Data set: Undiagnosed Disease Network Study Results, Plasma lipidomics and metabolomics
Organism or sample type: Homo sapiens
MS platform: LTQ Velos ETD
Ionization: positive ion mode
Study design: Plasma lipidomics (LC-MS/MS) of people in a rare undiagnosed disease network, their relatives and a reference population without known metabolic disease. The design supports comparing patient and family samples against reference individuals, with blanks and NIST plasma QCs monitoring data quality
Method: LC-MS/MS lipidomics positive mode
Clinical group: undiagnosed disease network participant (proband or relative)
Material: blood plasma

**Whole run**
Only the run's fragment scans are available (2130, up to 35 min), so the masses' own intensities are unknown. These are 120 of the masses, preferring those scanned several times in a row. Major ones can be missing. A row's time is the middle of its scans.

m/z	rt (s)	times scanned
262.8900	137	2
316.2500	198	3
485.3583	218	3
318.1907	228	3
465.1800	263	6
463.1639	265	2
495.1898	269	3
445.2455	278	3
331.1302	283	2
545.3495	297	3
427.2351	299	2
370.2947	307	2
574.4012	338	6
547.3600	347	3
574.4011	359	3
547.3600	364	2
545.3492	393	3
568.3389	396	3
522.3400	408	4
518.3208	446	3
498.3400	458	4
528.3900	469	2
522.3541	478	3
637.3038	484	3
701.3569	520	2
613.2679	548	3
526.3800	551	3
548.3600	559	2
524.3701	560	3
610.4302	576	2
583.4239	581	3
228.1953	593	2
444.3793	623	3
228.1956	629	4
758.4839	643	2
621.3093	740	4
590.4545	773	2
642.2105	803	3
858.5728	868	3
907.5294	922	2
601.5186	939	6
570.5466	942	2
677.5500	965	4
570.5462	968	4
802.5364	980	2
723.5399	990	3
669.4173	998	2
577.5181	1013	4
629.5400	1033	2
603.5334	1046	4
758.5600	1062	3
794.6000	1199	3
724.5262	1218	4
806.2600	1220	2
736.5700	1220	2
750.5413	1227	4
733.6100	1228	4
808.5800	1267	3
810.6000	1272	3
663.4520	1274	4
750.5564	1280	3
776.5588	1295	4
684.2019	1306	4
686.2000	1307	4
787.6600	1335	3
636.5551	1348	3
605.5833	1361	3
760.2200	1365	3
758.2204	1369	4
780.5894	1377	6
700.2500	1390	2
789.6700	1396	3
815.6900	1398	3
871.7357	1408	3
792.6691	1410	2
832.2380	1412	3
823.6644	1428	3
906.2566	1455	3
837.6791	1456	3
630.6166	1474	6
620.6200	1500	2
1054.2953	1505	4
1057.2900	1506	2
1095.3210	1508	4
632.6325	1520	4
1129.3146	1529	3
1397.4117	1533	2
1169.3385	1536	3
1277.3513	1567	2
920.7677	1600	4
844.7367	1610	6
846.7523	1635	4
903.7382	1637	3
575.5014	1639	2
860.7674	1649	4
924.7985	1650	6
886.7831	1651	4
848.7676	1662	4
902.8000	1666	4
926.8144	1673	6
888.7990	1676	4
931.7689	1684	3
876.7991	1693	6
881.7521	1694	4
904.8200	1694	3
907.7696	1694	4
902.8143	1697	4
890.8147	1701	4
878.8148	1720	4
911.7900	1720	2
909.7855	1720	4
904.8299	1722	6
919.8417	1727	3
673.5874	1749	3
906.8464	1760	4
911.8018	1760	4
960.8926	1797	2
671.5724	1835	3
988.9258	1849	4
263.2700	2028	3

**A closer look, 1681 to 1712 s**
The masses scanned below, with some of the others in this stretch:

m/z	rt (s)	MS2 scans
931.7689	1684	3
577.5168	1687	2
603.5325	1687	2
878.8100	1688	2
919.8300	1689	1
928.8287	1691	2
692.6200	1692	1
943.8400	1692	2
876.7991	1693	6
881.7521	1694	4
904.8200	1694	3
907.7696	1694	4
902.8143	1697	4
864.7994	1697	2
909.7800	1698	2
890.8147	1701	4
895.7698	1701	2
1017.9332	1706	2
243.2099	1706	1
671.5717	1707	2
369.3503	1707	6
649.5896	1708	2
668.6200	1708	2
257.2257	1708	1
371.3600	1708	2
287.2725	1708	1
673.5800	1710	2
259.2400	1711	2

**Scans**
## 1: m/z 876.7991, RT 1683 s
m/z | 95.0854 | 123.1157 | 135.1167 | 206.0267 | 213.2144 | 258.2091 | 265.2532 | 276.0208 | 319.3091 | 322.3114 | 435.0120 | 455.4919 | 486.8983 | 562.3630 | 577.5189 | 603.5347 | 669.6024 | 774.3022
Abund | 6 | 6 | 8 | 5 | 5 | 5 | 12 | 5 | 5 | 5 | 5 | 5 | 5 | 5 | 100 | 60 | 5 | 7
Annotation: [M+NH4]+ of TG 52:2, C55H102O6 (rule-based lipid annotation).
Annotated peaks: 95.0854 = C7H11+; 135.1167 = C10H15+; 265.2532 = C18H33O+; 322.3114 = C21H40NO+; 577.5189 = C37H69O4+; 603.5347 = C39H71O4+; 669.6024 = C41H81O6+

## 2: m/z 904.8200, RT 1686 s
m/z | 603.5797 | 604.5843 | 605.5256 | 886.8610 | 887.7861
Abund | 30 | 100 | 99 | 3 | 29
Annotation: Best ion formula, uncertain: C57H108NO6+. The selected precursor is its M+2 isotope peak.

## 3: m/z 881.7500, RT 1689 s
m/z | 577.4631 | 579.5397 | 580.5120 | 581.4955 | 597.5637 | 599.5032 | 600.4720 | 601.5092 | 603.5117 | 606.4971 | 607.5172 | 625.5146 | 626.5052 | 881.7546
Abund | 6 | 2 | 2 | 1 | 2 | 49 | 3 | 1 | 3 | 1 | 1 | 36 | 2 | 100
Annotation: Appears at about the same time as scan 1, and together they fit one molecule, C55H102O6, as [M+NH4]+ there and [M+Na]+ here. So this ion is probably C55H102NaO6+.
Annotated peaks: 625.5146 = C39H70NaO4+; 881.7546 = C55H102NaO6+ (precursor)

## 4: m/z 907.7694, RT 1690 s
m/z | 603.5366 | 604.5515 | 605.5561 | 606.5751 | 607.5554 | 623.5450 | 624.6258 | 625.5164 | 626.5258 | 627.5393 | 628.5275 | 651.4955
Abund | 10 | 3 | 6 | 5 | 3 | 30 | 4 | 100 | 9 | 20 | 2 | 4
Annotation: Best ion formula, uncertain: C57H104NaO6+.
Annotated peaks: 603.5366 = C39H71O4+

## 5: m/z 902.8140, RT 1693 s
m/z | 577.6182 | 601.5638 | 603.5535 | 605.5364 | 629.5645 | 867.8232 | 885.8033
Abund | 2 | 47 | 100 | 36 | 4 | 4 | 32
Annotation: The ion is C57H108NO6+. Likely class: Glycerolipids. A better scan would help confirm this.
Annotated peaks: 603.5535 = C36H75O6+; 605.5364 = C38H71NO4+•

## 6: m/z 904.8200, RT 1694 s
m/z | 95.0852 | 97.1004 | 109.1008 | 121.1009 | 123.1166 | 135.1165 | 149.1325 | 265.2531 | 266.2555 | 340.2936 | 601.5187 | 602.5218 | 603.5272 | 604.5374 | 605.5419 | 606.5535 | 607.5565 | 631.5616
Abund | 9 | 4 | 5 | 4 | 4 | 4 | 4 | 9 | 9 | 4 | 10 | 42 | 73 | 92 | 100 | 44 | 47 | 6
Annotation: The ion is C57H108NO6+. The selected precursor is its M+2 isotope peak.

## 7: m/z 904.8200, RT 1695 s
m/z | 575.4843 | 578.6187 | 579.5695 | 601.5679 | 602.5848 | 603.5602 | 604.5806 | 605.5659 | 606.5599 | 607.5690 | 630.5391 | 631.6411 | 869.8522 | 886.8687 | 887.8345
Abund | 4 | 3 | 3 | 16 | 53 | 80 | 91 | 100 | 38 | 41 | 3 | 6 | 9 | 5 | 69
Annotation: Best ion formula, uncertain: C57H108NO6+. Likely class: Glycerolipids. The selected precursor is its M+2 isotope peak.

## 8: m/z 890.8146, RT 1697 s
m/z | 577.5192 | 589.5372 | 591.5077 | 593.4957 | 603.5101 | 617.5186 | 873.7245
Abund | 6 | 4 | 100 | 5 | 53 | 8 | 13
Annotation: The ion is C56H108NO6+. Much of the strong signal is not assigned to this ion.

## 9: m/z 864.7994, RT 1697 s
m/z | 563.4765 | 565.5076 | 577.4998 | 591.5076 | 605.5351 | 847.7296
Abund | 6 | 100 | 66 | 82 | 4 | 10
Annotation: Best ion formula, uncertain: C54H106NO6+. A better scan would help confirm this. Much of the strong signal is not assigned to this ion.

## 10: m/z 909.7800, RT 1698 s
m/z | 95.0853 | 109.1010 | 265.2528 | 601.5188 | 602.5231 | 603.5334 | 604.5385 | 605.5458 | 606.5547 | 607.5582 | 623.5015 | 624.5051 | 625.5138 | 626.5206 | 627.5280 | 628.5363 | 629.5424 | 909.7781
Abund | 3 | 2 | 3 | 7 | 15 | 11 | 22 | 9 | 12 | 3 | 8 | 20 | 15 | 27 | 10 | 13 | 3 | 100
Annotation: Best ion formula, uncertain: C57H104NaO6+. The selected precursor is its M+2 isotope peak.

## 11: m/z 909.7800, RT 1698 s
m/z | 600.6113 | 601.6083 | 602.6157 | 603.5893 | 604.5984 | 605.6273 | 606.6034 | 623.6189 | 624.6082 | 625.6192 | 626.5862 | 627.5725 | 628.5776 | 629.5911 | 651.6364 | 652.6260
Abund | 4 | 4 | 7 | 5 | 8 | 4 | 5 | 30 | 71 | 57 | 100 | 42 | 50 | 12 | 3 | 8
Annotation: Best ion formula, uncertain: C57H104NaO6+.

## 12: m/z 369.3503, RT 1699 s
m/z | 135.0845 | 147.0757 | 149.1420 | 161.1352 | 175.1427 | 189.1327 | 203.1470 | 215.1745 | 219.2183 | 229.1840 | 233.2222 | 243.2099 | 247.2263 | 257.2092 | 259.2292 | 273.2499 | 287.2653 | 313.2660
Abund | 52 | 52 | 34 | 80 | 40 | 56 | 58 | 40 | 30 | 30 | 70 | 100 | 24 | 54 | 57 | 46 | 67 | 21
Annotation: Best ion formula, uncertain: C27H45+. Much of the strong signal is not assigned to this ion.

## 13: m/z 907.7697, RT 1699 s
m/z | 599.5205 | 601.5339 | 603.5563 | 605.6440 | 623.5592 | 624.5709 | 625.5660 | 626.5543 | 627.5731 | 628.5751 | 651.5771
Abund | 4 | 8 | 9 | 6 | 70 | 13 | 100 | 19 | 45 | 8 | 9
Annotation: The ion is C57H104NaO6+. Likely class: Glycerolipids. A better scan would help confirm this.
Annotated peaks: 601.5339 = C41H70NaO+; 603.5563 = C36H75O6+; 627.5731 = C42H75O3+

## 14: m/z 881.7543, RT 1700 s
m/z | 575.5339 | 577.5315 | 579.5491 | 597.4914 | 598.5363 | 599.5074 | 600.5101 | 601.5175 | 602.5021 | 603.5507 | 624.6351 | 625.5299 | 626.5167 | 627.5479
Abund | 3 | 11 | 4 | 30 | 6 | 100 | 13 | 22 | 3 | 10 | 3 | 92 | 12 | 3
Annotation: This mass peaks at the same time as that of scan 1, and together they fit one molecule, C55H102O6, as [M+NH4]+ there and [M+Na]+ here. So this ion is probably C55H102NaO6+.

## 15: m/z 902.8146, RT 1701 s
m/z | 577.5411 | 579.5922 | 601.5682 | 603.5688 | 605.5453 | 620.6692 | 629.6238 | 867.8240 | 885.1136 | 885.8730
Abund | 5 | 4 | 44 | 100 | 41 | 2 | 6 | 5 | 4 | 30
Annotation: The ion is C57H108NO6+. A better scan would help confirm this.

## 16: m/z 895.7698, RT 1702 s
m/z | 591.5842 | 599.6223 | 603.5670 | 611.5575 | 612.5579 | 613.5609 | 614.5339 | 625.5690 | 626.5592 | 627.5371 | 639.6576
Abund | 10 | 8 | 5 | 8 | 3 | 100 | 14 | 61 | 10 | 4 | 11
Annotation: The ion is C56H104NaO6+. A better scan would help confirm this.

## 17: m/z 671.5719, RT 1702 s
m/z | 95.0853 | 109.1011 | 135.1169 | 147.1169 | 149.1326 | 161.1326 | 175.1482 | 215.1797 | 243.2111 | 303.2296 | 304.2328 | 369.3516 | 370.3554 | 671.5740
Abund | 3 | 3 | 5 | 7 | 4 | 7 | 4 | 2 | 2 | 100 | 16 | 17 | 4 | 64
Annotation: A weak lead: CE 18:2, C45H76O2, [M+Na]+.
Annotated peaks: 135.1169 = C10H15+; 147.1169 = C11H15+; 161.1326 = C12H17+; 303.2296 = C18H32NaO2+; 369.3516 = C27H45+; 671.5740 = C45H76NaO2+ (precursor)

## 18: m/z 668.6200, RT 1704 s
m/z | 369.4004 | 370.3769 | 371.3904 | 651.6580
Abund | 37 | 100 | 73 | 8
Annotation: Best ion formula, uncertain: C41H82NO5+. A better scan would help confirm this.

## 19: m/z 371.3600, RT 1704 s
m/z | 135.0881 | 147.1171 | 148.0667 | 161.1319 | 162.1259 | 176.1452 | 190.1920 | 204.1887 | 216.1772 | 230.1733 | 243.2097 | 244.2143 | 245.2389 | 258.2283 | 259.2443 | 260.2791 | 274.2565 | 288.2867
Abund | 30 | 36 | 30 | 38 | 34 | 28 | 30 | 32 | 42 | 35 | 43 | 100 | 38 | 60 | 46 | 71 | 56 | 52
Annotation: By mass alone: 161.1319 C12H17+, 147.1171 C11H15+.

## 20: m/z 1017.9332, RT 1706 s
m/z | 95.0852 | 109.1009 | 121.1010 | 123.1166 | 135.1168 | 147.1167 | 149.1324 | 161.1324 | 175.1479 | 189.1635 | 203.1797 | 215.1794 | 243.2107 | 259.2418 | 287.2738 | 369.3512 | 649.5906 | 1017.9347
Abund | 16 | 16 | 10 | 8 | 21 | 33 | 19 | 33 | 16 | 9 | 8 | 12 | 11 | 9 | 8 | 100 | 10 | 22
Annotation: By mass alone: 161.1324 C12H17+, 149.1324 C11H17+, 147.1167 C11H15+, 135.1168 C10H15+, 123.1166 C9H15+, 121.1010 C9H13+, 109.1009 C8H13+, 95.0852 C7H11+.

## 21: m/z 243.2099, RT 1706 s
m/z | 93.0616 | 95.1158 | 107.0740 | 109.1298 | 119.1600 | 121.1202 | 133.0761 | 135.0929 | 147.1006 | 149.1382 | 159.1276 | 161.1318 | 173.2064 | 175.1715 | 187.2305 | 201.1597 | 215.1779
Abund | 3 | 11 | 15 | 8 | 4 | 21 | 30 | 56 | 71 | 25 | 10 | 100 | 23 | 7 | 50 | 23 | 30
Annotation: The ion is C18H27+. A better scan would help confirm this. Much of the strong signal is not assigned to this ion.

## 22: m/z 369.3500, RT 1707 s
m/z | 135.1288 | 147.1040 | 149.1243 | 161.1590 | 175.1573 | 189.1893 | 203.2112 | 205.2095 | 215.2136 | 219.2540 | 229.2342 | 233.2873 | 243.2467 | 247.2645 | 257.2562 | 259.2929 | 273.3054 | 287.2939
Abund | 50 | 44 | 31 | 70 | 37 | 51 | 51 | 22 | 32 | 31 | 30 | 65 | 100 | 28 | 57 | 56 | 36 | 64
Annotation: Best ion formula, uncertain: C27H45+. A better scan would help confirm this. Much of the strong signal is not assigned to this ion.

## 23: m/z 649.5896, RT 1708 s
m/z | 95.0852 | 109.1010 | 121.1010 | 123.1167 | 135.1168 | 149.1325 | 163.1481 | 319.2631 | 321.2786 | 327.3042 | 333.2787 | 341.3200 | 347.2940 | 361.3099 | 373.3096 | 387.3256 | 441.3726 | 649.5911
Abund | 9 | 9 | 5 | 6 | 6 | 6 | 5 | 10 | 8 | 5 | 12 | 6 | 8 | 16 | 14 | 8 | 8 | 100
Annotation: Comes out with scan 17, and the two masses fit one molecule, C45H76O2, as [M+Na]+ there and [M+H]+ here. A weak lead: CE 18:2, C45H76O2, [M+H]+.
Annotated peaks: 95.0852 = C7H11+; 109.1010 = C8H13+; 121.1010 = C9H13+; 123.1167 = C9H15+; 135.1168 = C10H15+; 149.1325 = C11H17+; 163.1481 = C12H19+; 319.2631 = C21H35O2+; 321.2786 = C21H37O2+; 327.3042 = C24H39+; 333.2787 = C22H37O2+; 341.3200 = C25H41+; 347.2940 = C23H39O2+; 361.3099 = C24H41O2+; 373.3096 = C25H41O2+; 387.3256 = C26H43O2+; 441.3726 = C30H49O2+; 649.5911 = C45H77O2+ (precursor)

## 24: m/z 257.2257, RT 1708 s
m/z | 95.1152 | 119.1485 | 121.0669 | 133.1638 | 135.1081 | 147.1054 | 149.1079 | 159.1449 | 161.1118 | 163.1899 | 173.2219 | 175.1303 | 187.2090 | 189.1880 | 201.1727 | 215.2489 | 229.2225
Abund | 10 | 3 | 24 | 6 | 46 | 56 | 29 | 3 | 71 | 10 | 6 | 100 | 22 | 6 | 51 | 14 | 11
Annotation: The ion is C19H29+. A better scan would help confirm this. Much of the strong signal is not assigned to this ion.

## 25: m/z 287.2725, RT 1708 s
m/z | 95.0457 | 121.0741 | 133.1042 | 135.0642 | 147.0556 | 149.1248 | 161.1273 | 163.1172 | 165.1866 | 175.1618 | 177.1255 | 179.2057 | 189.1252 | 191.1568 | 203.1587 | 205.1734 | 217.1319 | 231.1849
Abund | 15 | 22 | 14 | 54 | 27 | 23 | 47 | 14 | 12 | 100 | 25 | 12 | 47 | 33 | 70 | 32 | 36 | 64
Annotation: The ion is C21H35+. A better scan would help confirm this. Much of the strong signal is not assigned to this ion.

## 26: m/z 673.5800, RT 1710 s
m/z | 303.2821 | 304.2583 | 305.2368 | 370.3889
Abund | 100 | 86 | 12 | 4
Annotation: Best ion formula, uncertain: C45H76NaO2+. The selected precursor is its M+2 isotope peak.

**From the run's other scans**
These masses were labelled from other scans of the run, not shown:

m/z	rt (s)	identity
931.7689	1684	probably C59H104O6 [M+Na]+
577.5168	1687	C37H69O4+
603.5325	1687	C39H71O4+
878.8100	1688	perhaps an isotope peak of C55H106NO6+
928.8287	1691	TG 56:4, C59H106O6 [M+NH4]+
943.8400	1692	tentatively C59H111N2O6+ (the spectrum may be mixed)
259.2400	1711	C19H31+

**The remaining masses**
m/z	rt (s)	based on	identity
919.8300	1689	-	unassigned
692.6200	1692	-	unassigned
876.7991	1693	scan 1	TG 52:2, C55H102O6 [M+NH4]+
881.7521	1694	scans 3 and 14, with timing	probably [M+Na]+ of the molecule that gives 876.7991 (TG 52:2)
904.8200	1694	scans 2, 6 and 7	perhaps an isotope peak of C57H108NO6+
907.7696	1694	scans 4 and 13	tentatively C57H104NaO6+
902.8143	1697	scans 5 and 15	probably C57H108NO6+
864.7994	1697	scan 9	tentatively C54H106NO6+ (the spectrum may be mixed)
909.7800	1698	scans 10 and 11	perhaps an isotope peak of C57H104NaO6+
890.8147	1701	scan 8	probably C56H108NO6+ (the spectrum may be mixed)
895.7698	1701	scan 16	probably C56H104NaO6+
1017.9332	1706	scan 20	unassigned
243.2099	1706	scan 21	probably C18H27+ (the spectrum may be mixed)
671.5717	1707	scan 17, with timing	probably [M+Na]+ of the molecule that gives 649.5896 (tentatively CE 18:2)
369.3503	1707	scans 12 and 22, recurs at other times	tentatively C27H45+ (the spectrum may be mixed) (perhaps background, or a peak's tail)
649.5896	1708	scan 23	tentatively CE 18:2, C45H76O2 [M+H]+
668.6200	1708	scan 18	tentatively C41H82NO5+
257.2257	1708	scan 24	probably C19H29+ (the spectrum may be mixed)
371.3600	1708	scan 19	unassigned
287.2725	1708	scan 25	probably C21H35+ (the spectrum may be mixed)
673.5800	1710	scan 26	perhaps an isotope peak of C45H76NaO2+

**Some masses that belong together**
- At 1693 s, 2 masses probably come from one molecule, TG 52:2 (C55H102O6): 876.7991 [M+NH4]+ and 881.7521 [M+Na]+.
- At 1708 s, 2 masses probably come from one molecule, tentatively CE 18:2 (C45H76O2): 649.5896 [M+H]+ and 671.5717 [M+Na]+.